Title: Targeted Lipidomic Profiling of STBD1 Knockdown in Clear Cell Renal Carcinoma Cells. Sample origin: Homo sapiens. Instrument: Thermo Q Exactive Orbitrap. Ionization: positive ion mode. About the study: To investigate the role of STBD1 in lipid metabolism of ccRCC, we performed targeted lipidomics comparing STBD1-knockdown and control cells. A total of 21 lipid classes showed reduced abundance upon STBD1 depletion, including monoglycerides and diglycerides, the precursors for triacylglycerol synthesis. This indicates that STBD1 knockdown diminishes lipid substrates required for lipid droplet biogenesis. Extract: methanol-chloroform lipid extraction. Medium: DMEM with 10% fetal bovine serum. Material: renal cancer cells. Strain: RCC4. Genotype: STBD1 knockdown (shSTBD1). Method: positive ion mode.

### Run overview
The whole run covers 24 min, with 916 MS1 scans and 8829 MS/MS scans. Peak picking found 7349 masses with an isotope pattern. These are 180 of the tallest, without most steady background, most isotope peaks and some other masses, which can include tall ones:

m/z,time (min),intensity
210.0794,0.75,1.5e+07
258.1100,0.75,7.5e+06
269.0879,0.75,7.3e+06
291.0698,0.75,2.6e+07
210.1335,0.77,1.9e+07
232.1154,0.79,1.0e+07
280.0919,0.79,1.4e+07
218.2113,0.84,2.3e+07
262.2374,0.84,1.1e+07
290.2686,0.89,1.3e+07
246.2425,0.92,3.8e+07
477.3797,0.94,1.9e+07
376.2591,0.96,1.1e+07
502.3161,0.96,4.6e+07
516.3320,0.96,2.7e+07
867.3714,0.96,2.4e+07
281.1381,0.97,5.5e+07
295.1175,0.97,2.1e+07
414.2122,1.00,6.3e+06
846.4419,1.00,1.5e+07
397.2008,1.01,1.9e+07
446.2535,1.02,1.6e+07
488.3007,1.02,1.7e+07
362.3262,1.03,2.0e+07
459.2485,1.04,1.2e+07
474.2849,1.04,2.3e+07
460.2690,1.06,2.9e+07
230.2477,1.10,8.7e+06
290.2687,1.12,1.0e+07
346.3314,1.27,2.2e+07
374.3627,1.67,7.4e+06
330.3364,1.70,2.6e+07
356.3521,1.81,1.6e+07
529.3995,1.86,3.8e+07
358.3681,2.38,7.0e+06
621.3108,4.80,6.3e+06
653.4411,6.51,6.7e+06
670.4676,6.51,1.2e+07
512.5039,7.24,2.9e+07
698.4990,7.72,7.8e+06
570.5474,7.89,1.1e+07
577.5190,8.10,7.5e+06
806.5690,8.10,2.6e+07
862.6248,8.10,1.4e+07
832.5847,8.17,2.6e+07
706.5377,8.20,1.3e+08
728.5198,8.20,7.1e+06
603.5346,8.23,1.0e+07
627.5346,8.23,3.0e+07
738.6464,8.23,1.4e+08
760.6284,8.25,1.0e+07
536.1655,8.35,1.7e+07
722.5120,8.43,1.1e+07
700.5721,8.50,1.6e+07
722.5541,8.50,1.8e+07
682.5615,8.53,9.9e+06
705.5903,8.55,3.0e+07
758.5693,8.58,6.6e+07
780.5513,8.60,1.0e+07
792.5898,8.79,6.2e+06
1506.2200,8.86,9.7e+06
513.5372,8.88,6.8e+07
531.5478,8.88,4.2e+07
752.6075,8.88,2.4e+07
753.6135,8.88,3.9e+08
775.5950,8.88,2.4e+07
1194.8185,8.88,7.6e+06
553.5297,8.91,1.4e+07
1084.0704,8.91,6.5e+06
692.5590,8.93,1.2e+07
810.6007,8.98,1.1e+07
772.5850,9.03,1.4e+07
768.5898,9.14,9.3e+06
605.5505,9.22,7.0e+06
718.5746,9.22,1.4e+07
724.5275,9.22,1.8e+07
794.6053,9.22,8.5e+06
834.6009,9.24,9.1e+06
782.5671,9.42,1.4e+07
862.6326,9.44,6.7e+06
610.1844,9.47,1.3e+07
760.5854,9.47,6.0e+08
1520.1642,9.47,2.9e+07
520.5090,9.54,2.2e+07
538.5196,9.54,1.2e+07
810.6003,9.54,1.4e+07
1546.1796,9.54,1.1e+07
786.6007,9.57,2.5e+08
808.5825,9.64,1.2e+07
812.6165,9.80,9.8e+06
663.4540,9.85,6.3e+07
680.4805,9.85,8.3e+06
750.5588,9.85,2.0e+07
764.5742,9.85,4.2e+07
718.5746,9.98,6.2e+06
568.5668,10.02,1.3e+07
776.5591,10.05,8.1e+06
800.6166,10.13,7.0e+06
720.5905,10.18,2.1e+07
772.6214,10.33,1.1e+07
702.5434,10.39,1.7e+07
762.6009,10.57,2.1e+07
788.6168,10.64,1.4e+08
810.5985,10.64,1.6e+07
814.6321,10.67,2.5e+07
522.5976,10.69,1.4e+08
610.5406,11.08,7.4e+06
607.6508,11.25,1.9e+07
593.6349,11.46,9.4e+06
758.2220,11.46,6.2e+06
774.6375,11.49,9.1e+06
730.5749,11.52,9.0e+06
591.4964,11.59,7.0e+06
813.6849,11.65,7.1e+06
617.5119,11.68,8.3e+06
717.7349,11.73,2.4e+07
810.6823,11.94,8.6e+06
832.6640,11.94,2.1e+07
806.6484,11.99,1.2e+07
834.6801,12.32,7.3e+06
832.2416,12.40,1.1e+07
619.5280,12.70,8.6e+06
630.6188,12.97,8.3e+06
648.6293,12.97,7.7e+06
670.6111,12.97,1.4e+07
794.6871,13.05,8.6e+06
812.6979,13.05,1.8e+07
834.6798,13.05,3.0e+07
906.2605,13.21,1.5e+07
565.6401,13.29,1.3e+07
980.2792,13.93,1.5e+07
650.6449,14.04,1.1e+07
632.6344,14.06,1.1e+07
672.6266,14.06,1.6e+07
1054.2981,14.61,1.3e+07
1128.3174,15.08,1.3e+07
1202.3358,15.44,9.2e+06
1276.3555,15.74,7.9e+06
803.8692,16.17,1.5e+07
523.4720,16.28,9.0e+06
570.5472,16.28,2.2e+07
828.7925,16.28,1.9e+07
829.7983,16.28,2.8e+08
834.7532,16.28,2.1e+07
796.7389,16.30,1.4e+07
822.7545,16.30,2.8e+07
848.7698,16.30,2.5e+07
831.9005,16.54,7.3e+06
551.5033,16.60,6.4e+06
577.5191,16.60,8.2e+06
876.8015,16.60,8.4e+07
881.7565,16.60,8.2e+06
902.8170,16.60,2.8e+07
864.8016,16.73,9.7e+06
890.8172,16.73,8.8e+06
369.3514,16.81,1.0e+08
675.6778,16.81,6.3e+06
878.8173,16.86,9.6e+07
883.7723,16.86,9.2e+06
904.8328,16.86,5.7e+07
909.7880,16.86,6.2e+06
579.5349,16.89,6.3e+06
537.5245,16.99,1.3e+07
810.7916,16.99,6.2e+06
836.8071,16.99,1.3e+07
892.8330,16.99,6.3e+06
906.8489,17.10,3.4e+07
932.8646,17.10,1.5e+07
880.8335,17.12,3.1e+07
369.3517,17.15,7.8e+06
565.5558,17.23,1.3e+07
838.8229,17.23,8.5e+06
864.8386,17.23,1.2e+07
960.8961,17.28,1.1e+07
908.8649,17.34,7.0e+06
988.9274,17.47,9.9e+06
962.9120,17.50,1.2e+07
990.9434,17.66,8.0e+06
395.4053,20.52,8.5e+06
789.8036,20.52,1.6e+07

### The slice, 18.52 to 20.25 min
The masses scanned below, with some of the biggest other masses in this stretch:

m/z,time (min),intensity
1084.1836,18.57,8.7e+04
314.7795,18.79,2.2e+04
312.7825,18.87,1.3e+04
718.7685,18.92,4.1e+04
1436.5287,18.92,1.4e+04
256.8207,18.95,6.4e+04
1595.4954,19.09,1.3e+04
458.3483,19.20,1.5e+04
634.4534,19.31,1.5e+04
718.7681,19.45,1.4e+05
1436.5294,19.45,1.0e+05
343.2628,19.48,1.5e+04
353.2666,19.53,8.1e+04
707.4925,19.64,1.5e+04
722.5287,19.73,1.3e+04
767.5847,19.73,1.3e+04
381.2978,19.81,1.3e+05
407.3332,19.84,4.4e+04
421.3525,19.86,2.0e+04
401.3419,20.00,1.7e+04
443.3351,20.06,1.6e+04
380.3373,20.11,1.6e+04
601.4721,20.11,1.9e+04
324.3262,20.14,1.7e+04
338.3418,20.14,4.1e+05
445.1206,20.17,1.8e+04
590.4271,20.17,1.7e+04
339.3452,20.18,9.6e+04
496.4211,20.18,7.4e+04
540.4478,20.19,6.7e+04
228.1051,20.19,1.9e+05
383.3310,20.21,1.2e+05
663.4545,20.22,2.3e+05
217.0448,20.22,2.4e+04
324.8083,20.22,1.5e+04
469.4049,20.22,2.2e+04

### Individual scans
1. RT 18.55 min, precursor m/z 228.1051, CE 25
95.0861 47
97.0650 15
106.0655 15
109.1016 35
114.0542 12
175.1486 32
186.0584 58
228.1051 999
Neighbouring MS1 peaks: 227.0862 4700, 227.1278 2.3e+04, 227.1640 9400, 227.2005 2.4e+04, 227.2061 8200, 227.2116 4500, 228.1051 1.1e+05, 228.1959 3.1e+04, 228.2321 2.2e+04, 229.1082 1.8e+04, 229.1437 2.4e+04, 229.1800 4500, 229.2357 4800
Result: Neutral losses: C3H6 to 186.0584. Small ions: 109.1016 C8H13+, 106.0655 C7H8N+, 97.0650 C6H9O+, 95.0861 C7H11+. No formula scored well. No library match.

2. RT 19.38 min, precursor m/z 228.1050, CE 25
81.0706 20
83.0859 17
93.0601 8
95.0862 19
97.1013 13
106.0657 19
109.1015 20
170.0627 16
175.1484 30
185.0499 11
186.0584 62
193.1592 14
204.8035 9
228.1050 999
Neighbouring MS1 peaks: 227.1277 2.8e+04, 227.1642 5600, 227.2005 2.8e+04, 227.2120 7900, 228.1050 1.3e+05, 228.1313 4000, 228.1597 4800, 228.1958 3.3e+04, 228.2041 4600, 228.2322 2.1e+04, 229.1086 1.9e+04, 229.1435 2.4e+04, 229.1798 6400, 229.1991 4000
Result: Ion formula probably C11H18NO2S+. The call may need more than this one scan. Confidence 0.70.
Peak formulas, by exact mass:
- 228.1050 C11H18NO2S+ (precursor)
- 186.0584 C8H12NO2S+
- 109.1015 C8H13+
- 106.0657 C7H8N+
- 97.1013 C7H13+
- 95.0862 C7H11+
- 83.0859 C6H11+
- 81.0706 C6H9+

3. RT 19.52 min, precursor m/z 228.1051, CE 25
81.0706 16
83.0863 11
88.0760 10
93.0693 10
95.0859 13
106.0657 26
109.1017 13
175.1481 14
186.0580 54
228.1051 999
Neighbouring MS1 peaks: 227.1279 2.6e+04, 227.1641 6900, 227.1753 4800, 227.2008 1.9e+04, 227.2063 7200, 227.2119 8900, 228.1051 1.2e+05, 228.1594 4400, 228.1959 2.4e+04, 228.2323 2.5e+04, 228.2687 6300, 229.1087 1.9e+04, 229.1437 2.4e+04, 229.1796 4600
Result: Neutral losses: C3H6 to 186.0580. Small ions: 109.1017 C8H13+, 106.0657 C7H8N+, 95.0859 C7H11+, 88.0760 C4H10NO+, 83.0863 C6H11+, 81.0706 C6H9+. No formula scored well. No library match.

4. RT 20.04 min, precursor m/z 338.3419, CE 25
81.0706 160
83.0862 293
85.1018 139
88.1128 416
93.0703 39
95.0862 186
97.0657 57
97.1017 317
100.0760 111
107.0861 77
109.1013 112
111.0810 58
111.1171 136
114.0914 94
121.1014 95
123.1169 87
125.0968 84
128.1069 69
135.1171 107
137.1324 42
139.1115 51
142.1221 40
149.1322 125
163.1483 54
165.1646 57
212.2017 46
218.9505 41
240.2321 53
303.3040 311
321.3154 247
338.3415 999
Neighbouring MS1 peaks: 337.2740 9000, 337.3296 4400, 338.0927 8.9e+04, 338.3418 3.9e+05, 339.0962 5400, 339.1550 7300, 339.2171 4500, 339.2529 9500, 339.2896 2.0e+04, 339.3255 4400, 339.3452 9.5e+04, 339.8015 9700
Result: C22H44NO+; most likely C22H43NO as [M+H]+. No structure assigned. Confidence 0.95.
Peak formulas, by exact mass:
- 338.3415 C22H44NO+ (precursor)
- 212.2017 C13H26NO+
- 165.1646 C12H21+
- 163.1483 C12H19+
- 149.1322 C11H17+
- 139.1115 C9H15O+
- 137.1324 C10H17+
- 135.1171 C10H15+
- 128.1069 C7H14NO+
- 125.0968 C8H13O+
- 123.1169 C9H15+
- 121.1014 C9H13+
- 114.0914 C6H12NO+
- 111.1171 C8H15+
- 111.0810 C7H11O+
- 109.1013 C8H13+
- 107.0861 C8H11+
- 100.0760 C5H10NO+
- 97.1017 C7H13+
- 97.0657 C6H9O+
- 95.0862 C7H11+
- 93.0703 C7H9+
- 88.1128 C5H14N+
- 85.1018 C6H13+
- 83.0862 C6H11+
- 81.0706 C6H9+

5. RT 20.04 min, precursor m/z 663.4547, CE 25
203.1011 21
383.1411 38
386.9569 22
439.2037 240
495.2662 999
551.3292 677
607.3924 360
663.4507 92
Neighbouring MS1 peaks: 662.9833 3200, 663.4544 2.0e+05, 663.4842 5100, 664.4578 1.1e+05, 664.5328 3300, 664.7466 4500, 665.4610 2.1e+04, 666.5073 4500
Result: [M+H]+ of C42H63O4P, probably Tris(2,4-di-tert-butylphenyl)phosphate, CC(C)(C)c1ccc(OP(=O)(Oc2ccc(C(C)(C)C)cc2C(C)(C)C)Oc2ccc(C(C)(C)C)cc2C(C)(C)C)c(C(C)(C)C)c1.

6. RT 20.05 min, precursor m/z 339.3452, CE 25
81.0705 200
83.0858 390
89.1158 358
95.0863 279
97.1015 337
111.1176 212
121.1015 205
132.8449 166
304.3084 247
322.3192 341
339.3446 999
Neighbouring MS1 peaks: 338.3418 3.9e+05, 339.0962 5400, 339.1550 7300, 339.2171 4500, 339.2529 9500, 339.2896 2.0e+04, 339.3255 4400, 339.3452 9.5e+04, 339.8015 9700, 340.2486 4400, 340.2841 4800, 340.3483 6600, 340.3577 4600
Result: The ion is C22H44NO+. The selected precursor is its M+1 isotope peak. Confidence 0.98.

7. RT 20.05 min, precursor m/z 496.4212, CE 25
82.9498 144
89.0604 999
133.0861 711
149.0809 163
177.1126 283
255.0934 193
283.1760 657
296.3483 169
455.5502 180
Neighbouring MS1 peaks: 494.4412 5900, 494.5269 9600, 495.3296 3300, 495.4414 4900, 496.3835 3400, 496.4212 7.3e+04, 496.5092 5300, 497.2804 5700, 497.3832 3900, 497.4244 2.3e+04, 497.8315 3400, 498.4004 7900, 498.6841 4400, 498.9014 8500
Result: C26H58NO7+; most likely C26H54O7 as [M+NH4]+. No structure assigned. Confidence 0.89.
Peak formulas, by exact mass:
- 283.1760 C12H27O7+
- 149.0809 C6H13O4+

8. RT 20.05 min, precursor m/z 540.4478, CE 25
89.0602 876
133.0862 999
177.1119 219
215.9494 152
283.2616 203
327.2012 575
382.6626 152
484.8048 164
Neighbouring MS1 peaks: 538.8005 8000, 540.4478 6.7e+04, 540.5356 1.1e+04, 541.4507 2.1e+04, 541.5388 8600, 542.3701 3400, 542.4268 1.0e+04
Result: C28H62NO8+; most likely C28H58O8 as [M+NH4]+. No structure assigned. A better scan would help confirm this. Confidence 0.82.
Possible structures for C28H58O8 [M+NH4]+ (probability):
- CCCCCCCCCCCCCCOCCOCCOCCOCCOCCOCCOCCO, p=29%
- CCCCCCCCCCCCC(C)OCCOCCOCCOCCOCCOCCOCCO (in silico), p=4%
- none of these, p=67%

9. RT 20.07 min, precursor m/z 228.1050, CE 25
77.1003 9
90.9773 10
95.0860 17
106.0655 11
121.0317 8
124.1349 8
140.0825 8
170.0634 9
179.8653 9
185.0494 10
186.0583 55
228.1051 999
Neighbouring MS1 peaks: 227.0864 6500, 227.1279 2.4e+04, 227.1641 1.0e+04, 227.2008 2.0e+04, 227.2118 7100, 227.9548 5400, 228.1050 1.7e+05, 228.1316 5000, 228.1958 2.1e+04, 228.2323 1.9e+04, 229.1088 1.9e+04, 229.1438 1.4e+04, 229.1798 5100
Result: Neutral losses: C3H6 to 186.0583. Small ions: 106.0655 C7H8N+, 95.0860 C7H11+. No formula scored well. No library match.

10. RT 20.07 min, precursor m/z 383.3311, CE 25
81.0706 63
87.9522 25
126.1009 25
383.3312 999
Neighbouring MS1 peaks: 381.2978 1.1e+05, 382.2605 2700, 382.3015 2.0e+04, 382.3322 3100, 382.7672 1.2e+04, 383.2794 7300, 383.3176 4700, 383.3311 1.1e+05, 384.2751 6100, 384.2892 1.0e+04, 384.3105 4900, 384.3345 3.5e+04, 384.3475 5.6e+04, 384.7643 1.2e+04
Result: Ion formula probably C27H43O+. Confidence 0.81. Class: Steroids and steroid derivatives.
Peak formulas, by exact mass:
- 383.3312 C27H43O+ (precursor)
- 81.0706 C6H9+

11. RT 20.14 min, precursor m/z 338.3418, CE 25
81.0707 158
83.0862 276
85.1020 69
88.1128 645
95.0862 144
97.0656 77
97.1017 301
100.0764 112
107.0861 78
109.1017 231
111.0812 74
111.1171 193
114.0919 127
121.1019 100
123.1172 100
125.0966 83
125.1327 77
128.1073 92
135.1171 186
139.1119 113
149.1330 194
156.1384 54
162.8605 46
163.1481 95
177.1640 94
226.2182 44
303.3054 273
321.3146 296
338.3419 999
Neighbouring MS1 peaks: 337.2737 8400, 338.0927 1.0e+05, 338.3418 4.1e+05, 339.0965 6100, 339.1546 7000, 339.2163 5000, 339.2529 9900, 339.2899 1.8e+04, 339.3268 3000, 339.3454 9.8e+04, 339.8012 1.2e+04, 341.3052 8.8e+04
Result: C22H44NO+; most likely C22H43NO as [M+H]+. No structure assigned. Confidence 0.94. Class: Fatty Acyls.
Peak formulas, by exact mass:
- 338.3419 C22H44NO+ (precursor)
- 303.3054 C22H39+
- 226.2182 C14H28NO+
- 177.1640 C13H21+
- 163.1481 C12H19+
- 156.1384 C9H18NO+
- 149.1330 C11H17+
- 139.1119 C9H15O+
- 135.1171 C10H15+
- 128.1073 C7H14NO+
- 125.1327 C9H17+
- 125.0966 C8H13O+
- 123.1172 C9H15+
- 121.1019 C9H13+
- 114.0919 C6H12NO+
- 111.1171 C8H15+
- 111.0812 C7H11O+
- 109.1017 C8H13+
- 107.0861 C8H11+
- 100.0764 C5H10NO+
- 97.1017 C7H13+
- 97.0656 C6H9O+
- 95.0862 C7H11+
- 88.1128 C5H14N+
- 85.1020 C6H13+
- 83.0862 C6H11+
- 81.0707 C6H9+

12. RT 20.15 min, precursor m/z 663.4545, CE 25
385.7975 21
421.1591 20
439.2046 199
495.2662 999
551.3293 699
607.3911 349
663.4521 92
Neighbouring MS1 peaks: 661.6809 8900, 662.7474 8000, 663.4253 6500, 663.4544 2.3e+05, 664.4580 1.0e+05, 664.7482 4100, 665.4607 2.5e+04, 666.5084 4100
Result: [M+H]+ of C42H63O4P, probably Tris(2,4-di-tert-butylphenyl)phosphate, CC(C)(C)c1ccc(OP(=O)(Oc2ccc(C(C)(C)C)cc2C(C)(C)C)Oc2ccc(C(C)(C)C)cc2C(C)(C)C)c(C(C)(C)C)c1.

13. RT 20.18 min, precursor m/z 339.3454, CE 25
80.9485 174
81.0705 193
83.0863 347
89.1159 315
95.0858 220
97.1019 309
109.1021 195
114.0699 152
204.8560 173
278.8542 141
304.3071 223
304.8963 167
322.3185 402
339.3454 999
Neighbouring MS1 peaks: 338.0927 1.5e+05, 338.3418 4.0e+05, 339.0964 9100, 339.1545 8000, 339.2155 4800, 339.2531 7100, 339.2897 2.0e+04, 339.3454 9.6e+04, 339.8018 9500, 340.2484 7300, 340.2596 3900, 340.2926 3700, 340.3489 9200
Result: The ion is C22H44NO+. The selected precursor is its M+1 isotope peak.

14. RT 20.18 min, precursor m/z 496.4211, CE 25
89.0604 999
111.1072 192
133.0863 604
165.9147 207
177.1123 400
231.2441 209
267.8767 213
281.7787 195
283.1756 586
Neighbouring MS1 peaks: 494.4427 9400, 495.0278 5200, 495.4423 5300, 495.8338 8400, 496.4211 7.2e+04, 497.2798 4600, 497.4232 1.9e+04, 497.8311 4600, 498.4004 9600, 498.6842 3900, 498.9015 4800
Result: C26H58NO7+; most likely C26H54O7 as [M+NH4]+. No structure assigned. Confidence 0.88.
Peak formulas, by exact mass:
- 283.1756 C12H27O7+

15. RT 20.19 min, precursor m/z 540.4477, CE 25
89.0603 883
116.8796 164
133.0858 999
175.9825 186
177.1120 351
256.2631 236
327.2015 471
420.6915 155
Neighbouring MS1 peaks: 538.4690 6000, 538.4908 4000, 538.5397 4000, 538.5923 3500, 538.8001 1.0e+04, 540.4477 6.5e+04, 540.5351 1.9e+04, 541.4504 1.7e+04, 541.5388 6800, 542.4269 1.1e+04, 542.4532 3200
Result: Tentatively CCCCCCCCCCCCCCOCCOCCOCCOCCOCCOCCOCCO or a related isomer (C28H58O8, [M+NH4]+). Confidence 0.58.

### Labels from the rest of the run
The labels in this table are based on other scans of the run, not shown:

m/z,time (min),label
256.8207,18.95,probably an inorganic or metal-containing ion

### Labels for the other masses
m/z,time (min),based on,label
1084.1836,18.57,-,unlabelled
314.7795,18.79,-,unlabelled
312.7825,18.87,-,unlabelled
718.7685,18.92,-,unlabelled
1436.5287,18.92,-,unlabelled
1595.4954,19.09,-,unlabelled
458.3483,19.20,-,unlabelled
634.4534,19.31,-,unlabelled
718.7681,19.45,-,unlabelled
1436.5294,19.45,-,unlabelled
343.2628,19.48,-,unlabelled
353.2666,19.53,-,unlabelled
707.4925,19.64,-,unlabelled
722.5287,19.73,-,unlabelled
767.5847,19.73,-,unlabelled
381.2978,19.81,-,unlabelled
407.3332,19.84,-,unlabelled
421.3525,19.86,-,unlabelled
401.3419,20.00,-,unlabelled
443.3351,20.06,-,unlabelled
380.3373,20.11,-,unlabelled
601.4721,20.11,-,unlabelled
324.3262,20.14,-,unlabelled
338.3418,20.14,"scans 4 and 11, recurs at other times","probably C22H43NO [M+H]+ (perhaps background, or a peak's tail)"
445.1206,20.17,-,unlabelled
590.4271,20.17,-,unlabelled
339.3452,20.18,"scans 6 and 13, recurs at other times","perhaps an isotope peak of C22H44NO+ (perhaps background, or a peak's tail)"
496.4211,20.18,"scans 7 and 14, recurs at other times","probably C26H54O7 [M+NH4]+ (perhaps background, or a peak's tail)"
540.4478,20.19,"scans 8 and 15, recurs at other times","tentatively CCCCCCCCCCCCCCOCCOCCOCCOCCOCCOCCOCCO or an isomer, C28H58O8 [M+NH4]+, usually a lab contaminant (perhaps background, or a peak's tail)"
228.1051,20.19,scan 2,tentatively C11H18NO2S+
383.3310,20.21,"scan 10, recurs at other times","tentatively C27H43O+ (perhaps background, or a peak's tail)"
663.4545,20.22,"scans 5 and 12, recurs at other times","likely Tris(2,4-di-tert-butylphenyl)phosphate, C42H63O4P [M+H]+, usually a lab contaminant (perhaps background, or a peak's tail)"
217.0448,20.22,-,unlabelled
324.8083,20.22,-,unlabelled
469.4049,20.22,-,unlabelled